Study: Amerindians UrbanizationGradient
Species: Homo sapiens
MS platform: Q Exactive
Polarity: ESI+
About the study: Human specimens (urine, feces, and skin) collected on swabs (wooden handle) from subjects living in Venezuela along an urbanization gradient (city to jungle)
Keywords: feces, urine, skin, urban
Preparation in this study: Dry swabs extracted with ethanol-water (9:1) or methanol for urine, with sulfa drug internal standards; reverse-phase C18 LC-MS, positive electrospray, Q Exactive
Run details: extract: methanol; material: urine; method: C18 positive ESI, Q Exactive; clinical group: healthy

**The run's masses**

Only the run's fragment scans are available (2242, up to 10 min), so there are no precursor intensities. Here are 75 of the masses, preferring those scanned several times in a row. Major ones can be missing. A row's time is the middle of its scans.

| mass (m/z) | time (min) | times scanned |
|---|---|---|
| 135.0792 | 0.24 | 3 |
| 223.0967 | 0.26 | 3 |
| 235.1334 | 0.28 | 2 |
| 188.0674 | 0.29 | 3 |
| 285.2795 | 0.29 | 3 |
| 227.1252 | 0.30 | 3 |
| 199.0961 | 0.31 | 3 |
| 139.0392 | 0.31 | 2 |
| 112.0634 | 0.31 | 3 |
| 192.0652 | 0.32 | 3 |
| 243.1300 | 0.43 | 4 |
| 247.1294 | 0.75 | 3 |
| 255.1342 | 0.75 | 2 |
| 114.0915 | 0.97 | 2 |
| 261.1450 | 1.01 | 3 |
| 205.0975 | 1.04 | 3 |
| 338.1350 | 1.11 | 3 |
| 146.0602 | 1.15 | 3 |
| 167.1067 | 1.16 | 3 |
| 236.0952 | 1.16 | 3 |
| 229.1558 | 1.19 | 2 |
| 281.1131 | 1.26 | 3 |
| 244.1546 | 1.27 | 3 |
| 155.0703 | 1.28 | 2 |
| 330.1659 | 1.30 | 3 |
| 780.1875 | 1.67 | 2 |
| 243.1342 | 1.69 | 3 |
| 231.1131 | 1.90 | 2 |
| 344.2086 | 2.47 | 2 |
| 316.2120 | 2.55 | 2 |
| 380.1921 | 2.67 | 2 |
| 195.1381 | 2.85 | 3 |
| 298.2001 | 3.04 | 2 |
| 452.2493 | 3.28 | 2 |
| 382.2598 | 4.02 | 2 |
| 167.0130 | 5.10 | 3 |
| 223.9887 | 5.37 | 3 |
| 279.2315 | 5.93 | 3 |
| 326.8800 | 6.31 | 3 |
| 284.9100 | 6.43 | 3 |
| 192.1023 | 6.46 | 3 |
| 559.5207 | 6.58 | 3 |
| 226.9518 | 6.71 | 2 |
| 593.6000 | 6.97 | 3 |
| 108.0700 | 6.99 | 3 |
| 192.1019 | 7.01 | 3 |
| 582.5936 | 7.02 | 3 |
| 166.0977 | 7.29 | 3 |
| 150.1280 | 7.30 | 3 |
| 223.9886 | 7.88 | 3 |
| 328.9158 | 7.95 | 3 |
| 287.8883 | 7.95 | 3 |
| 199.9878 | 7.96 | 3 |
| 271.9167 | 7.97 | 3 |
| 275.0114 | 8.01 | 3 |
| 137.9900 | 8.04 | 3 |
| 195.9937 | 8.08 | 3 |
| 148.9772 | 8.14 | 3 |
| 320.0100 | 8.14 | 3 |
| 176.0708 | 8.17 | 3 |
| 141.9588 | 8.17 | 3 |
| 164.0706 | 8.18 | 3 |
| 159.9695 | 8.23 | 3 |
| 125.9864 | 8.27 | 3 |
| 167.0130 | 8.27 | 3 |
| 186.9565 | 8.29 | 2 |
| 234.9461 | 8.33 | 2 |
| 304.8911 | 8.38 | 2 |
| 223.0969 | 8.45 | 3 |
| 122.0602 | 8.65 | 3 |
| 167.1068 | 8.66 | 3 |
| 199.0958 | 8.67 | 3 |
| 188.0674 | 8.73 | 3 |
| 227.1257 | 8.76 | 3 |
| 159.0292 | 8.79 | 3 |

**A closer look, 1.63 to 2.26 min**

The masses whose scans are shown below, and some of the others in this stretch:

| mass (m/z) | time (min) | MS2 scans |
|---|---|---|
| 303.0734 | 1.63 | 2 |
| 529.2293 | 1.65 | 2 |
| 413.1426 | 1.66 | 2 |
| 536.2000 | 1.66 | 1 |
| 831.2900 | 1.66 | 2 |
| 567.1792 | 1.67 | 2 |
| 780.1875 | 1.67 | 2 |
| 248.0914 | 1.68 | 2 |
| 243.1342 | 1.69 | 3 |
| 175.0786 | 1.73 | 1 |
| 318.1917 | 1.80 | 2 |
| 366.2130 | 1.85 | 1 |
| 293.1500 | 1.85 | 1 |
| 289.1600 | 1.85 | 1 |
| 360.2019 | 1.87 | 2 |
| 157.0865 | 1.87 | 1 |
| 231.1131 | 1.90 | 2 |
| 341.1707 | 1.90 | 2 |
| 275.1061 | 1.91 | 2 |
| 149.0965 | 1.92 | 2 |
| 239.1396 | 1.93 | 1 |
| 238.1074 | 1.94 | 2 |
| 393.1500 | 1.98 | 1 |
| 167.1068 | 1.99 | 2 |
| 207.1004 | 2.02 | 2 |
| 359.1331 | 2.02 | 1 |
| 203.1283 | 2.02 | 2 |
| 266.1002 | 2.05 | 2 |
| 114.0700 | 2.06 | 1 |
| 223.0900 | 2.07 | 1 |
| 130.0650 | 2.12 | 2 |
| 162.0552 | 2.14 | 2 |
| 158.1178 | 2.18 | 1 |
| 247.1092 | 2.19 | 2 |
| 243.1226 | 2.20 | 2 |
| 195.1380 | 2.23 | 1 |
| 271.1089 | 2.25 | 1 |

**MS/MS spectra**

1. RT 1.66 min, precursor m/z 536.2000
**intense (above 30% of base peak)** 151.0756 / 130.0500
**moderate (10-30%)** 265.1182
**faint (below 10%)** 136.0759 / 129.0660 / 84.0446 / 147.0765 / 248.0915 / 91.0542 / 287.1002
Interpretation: By mass alone: 147.0765 C5H11N2O3+, 130.0500 C5H8NO3+, 129.0660 C5H9N2O2+, 84.0446 C4H6NO+. No formula scored well. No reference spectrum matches.

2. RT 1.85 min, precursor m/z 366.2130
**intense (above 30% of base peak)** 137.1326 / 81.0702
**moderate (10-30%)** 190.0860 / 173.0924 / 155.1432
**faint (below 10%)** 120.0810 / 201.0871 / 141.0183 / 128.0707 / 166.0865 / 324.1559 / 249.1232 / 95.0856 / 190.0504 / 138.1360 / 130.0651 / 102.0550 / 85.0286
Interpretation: Best ion formula, uncertain: C16H32NO8+. A better scan would help confirm this.
Assigned peaks:
  190.0860 C11H12NO2+
  190.0504 C10H8NO3+
  166.0865 C9H12NO2+
  155.1432 C10H19O+
  141.0183 C6H5O4+
  137.1326 C10H17+
  95.0856 C7H11+
  81.0702 C6H9+

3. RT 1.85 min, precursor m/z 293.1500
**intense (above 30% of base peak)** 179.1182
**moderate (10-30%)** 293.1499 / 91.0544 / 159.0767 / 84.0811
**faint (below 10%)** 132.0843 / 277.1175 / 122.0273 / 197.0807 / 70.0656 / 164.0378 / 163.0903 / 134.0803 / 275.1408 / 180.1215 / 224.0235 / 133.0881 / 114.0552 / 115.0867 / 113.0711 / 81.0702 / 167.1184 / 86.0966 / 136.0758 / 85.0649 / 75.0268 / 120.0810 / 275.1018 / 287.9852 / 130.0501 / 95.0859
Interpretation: Ion C15H21N2O4+, likely [M+H]+ of C15H20N2O4; structure open.
Assigned peaks:
  293.1499 C15H21N2O4+ (precursor)
  277.1175 C14H17N2O4+ (loss of CH4)
  275.1408 C15H19N2O3+ (loss of H2O)
  197.0807 C10H13O4+ (loss of C5H8N2)
  179.1182 C10H15N2O+
  167.1184 C9H15N2O+
  159.0767 C6H11N2O3+
  136.0758 C8H10NO+
  134.0803 C5H12NO3+
  115.0867 C5H11N2O+
  114.0552 C5H8NO2+
  113.0711 C5H9N2O+
  91.0544 C7H7+
  86.0966 C5H12N+
  84.0811 C5H10N+
  81.0702 C6H9+
  70.0656 C4H8N+

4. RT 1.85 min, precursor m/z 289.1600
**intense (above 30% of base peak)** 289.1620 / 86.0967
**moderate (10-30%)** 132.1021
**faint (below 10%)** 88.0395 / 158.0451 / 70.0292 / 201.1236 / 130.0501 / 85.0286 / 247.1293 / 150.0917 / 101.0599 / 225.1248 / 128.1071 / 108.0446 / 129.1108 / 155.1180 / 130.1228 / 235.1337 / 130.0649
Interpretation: By mass alone: 130.0501 C5H8NO3+, 88.0395 C3H6NO2+, 86.0967 C5H12N+, 85.0286 C4H5O2+, 70.0292 C3H4NO+. Often a marker: 86.0967 (leucine or isoleucine immonium); isomers are possible. No formula scored well. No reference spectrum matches.

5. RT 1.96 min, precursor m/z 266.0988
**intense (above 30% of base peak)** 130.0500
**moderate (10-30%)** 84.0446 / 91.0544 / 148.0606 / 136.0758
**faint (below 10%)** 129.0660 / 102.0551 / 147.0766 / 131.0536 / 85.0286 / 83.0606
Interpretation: By mass alone: 147.0766 C5H11N2O3+, 130.0500 C5H8NO3+, 129.0660 C5H9N2O2+, 102.0551 C4H8NO2+, 91.0544 C7H7+, 85.0286 C4H5O2+, 84.0446 C4H6NO+. Often a marker: 91.0544 (benzyl or tropylium), 84.0446 (glutamate or glutamine fragment); isomers are possible. No formula scored well. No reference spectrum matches.

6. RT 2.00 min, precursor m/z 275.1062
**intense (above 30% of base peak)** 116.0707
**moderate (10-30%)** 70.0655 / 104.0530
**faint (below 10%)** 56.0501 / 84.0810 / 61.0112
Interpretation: Ion C11H19N2O4S+, likely [M+H]+ of C11H18N2O4S; structure open. Likely class: Carboxylic acids and derivatives.
Structure candidates for C11H18N2O4S [M+H]+, most likely first:
  CSCCC(NC=O)C(=O)N1CCCC1C(=O)O (in silico), p=0.23
  other, p=0.77
Assigned peaks:
  116.0707 C5H10NO2+
  104.0530 C4H10NS+
  84.0810 C5H10N+
  70.0655 C4H8N+
  56.0501 C3H6N+

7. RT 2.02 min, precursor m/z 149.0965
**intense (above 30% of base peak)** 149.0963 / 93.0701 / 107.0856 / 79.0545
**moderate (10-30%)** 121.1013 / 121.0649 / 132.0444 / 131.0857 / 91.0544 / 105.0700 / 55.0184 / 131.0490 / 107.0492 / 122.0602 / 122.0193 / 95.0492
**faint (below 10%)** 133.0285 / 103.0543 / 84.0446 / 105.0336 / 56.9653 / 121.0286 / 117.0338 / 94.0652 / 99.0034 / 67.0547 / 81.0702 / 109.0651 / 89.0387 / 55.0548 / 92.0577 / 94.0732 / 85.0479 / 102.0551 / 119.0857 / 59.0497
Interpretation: The ion is C10H13O+. May be an in-source fragment.
Assigned peaks:
  149.0963 C10H13O+ (precursor)
  131.0857 C10H11+ (loss of H2O)
  121.1013 C9H13+ (loss of CO)
  121.0649 C8H9O+ (loss of C2H4)
  109.0651 C7H9O+ (loss of C3H4)
  107.0856 C8H11+ (loss of C2H2O)
  107.0492 C7H7O+ (loss of C3H6)
  105.0700 C8H9+ (loss of C2H4O)
  105.0336 C7H5O+ (loss of C3H8)
  103.0543 C8H7+ (loss of C2H6O)
  95.0492 C6H7O+ (loss of C4H6)
  93.0701 C7H9+ (loss of C3H4O)
  91.0544 C7H7+ (loss of C3H6O)
  89.0387 C7H5+ (loss of C3H8O)
  81.0702 C6H9+ (loss of C4H4O)
  79.0545 C6H7+ (loss of C4H6O)
  67.0547 C5H7+ (loss of C5H6O)
  55.0548 C4H7+ (loss of C6H6O)
  55.0184 C3H3O+ (loss of C7H10)

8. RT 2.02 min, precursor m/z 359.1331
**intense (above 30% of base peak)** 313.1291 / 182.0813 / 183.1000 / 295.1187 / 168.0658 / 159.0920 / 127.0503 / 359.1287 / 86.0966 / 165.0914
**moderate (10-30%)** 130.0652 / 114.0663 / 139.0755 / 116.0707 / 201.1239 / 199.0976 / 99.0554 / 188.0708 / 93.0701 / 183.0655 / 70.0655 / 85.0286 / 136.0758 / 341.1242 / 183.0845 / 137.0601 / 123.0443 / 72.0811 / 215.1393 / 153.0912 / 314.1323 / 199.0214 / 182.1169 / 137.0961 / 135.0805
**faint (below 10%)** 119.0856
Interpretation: Mass differences fit H2O to 341.1242, CH2O2 to 313.1291, CH2O2 + H2O to 295.1187, C6H8O6 to 183.1000. By mass alone: 159.0920 C10H11N2+, 130.0652 C9H8N+, 127.0503 C5H7N2O2+, 119.0856 C9H11+, 116.0707 C5H10NO2+, 99.0554 C4H7N2O+, 93.0701 C7H9+, 86.0966 C5H12N+, 85.0286 C4H5O2+, 72.0811 C4H10N+, 70.0655 C4H8N+. Often a marker: 159.0920 (tryptophan immonium), 130.0652 (indole methylene), 86.0966 (leucine or isoleucine immonium); isomers are possible. Candidate ion formulas, none certain: C17H19N4O5+, score 0.10. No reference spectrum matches.

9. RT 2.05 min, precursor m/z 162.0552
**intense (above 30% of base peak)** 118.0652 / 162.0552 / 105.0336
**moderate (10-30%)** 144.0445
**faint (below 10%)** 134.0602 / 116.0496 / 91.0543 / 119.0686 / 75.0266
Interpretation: The ion is C9H8NO2+.
Assigned peaks:
  162.0552 C9H8NO2+ (precursor)
  144.0445 C9H6NO+ (loss of H2O)
  134.0602 C8H8NO+ (loss of CO)
  118.0652 C8H8N+ (loss of CO2)
  116.0496 C8H6N+ (loss of CH2O2)
  105.0336 C7H5O+ (loss of C2H3NO)
  91.0543 C7H7+ (loss of C2HNO2)

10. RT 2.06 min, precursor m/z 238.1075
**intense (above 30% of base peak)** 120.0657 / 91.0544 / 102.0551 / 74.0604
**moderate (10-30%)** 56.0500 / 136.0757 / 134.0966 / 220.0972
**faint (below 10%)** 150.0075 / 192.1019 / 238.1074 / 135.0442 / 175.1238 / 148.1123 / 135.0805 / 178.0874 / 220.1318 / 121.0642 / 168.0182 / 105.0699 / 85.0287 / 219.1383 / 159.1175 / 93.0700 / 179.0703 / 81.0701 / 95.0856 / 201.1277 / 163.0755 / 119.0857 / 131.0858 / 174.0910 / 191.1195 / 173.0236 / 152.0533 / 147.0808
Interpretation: C12H15NO4, [M+H]+: CC(O)C(NC(=O)Cc1ccccc1)C(=O)O or an isomer (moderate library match).
Assigned peaks:
  238.1074 C12H16NO4+ (precursor)
  220.0972 C12H14NO3+ (loss of H2O)
  192.1019 C11H14NO2+ (loss of CH2O2)
  174.0910 C11H12NO+ (loss of CH2O2 + H2O)
  120.0657 C4H10NO3+
  102.0551 C4H8NO2+
  91.0544 C7H7+
  74.0604 C3H8NO+
  56.0500 C3H6N+

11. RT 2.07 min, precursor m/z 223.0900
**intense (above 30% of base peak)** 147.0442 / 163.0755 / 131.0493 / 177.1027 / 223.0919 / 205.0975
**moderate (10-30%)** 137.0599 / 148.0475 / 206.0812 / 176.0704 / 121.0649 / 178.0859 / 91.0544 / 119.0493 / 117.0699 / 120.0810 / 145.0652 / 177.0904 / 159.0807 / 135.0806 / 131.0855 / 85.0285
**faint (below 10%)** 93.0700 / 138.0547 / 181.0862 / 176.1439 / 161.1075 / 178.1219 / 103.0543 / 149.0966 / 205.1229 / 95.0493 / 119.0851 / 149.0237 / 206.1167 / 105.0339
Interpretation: By mass alone: 161.1075 C10H13N2+, 149.0966 C10H13O+, 131.0855 C10H11+, 120.0810 C8H10N+, 119.0851 C9H11+, 117.0699 C9H9+, 103.0543 C8H7+, 93.0700 C7H9+, 91.0544 C7H7+. No formula scored well. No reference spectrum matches.

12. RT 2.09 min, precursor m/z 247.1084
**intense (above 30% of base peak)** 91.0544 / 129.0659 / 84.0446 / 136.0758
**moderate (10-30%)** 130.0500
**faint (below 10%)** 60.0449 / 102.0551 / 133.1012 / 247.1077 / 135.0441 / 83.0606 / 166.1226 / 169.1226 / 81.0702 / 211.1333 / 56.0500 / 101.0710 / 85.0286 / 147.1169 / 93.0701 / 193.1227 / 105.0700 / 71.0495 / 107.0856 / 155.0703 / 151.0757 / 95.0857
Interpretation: Tentative: Antineoplaston A10 (C13H14N2O3, [M+H]+), O=C1CCC(NC(=O)Cc2ccccc2)C(=O)N1, or a close isomer.
Assigned peaks:
  247.1077 C13H15N2O3+ (precursor)
  136.0758 C8H10NO+
  129.0659 C5H9N2O2+
  101.0710 C4H9N2O+
  91.0544 C7H7+
  84.0446 C4H6NO+
  83.0606 C4H7N2+
  56.0500 C3H6N+

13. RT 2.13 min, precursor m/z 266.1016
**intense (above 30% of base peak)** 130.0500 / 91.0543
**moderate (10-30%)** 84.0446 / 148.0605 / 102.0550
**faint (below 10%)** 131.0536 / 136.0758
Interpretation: Neutral formula C13H15NO5 ([M+H]+); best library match N-Phenylacetylglutamic acid, SMILES O=C(O)CCC(NC(=O)Cc1ccccc1)C(=O)O. Compound class: Carboxylic acids and derivatives.
Assigned peaks:
  148.0605 C5H10NO4+
  130.0500 C5H8NO3+
  102.0550 C4H8NO2+
  91.0543 C7H7+ benzyl/tropylium
  84.0446 C4H6NO+

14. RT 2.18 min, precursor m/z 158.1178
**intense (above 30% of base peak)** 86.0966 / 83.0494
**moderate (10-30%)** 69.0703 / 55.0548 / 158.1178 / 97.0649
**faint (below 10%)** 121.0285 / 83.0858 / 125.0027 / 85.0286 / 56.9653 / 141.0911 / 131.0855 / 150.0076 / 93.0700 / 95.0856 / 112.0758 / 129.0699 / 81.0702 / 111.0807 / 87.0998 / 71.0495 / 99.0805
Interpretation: The ion is C8H16NO2+.
Structure candidates for C8H15NO2 [M+H]+, most likely first:
  4-amino-5-methylheptane-2,3-dione, CCC(C)C(N)C(=O)C(C)=O, p=0.10
  other, p=0.90
Assigned peaks:
  158.1178 C8H16NO2+ (precursor)
  141.0911 C8H13O2+ (loss of NH3)
  97.0649 C6H9O+ (loss of C2H7NO)
  95.0856 C7H11+ (loss of CH5NO2)
  93.0700 C7H9+
  86.0966 C5H12N+ (loss of C3H4O2)
  85.0286 C4H5O2+ (loss of C4H11N)
  83.0858 C6H11+ (loss of C2H5NO2)
  83.0494 C5H7O+ (loss of C3H9NO)
  69.0703 C5H9+ (loss of C3H7NO2)
  55.0548 C4H7+

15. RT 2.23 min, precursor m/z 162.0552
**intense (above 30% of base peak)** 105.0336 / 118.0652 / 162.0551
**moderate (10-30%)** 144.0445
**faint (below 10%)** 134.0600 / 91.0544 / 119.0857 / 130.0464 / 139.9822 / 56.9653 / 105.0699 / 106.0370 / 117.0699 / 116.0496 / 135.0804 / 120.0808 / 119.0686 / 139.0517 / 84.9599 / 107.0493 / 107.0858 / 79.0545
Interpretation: The ion is C9H8NO2+.
Structure candidates, most likely first:
  2-phenyloxazol-5(4H)-one, O=C1CN=C(c2ccccc2)O1 as [M+H]+, p=0.14
  Hippuric acid, O=C(O)CNC(=O)c1ccccc1 as [M+H-H2O]+, p=0.05
  other, p=0.81
Assigned peaks:
  162.0551 C9H8NO2+ (precursor)
  144.0445 C9H6NO+ (loss of H2O)
  134.0600 C8H8NO+ (loss of CO)
  118.0652 C8H8N+ (loss of CO2)
  116.0496 C8H6N+ (loss of CH2O2)
  105.0336 C7H5O+ (loss of C2H3NO)
  91.0544 C7H7+ (loss of C2HNO2)

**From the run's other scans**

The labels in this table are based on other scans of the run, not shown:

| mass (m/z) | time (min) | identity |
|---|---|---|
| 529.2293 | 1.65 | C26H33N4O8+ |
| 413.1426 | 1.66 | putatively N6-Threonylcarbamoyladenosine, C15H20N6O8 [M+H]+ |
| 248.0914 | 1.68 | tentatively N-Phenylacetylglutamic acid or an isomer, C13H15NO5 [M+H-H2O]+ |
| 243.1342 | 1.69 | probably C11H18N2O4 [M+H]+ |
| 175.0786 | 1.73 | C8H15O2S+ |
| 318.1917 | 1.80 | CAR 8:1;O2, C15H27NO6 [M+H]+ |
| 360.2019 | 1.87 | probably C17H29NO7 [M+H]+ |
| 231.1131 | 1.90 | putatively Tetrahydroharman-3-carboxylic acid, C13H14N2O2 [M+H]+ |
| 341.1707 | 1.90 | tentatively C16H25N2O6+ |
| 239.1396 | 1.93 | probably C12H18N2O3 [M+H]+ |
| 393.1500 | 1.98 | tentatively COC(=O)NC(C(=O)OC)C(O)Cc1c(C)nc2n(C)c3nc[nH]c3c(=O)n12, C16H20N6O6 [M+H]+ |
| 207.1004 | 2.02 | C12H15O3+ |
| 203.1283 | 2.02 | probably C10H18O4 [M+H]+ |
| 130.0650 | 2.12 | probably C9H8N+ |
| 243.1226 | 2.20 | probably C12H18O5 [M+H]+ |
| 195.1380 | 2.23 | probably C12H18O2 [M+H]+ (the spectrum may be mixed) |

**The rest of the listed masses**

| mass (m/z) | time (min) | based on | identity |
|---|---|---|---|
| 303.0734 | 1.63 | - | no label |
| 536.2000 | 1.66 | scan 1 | no label |
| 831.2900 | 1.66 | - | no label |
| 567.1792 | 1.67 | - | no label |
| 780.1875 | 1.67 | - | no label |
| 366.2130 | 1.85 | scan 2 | tentatively C16H32NO8+ |
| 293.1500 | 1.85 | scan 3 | probably C15H20N2O4 [M+H]+ |
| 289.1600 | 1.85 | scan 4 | no label |
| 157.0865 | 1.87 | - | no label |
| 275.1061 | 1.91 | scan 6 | probably C11H18N2O4S [M+H]+ |
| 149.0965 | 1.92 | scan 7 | C10H13O+ |
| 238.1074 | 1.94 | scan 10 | tentatively CC(O)C(NC(=O)Cc1ccccc1)C(=O)O or an isomer, C12H15NO4 [M+H]+ |
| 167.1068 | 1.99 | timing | probably [M+H-2H2O]+ of the molecule that gives 203.1283 (C10H18O4) |
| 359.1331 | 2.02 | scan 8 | no label |
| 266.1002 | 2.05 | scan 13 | putatively N-Phenylacetylglutamic acid, C13H15NO5 [M+H]+ |
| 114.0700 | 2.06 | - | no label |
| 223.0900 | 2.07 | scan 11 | no label |
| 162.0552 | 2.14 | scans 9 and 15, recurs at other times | C9H8NO2+ (perhaps background, or a peak's tail) |
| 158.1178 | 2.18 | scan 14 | C8H16NO2+ |
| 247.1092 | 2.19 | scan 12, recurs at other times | tentatively Antineoplaston A10 or an isomer, C13H14N2O3 [M+H]+ (perhaps background, or a peak's tail) |
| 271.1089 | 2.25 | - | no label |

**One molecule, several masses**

- At 2.02 min, 2 masses probably come from one molecule, C10H18O4: 203.1283 [M+H]+ and 167.1068 [M+H-2H2O]+.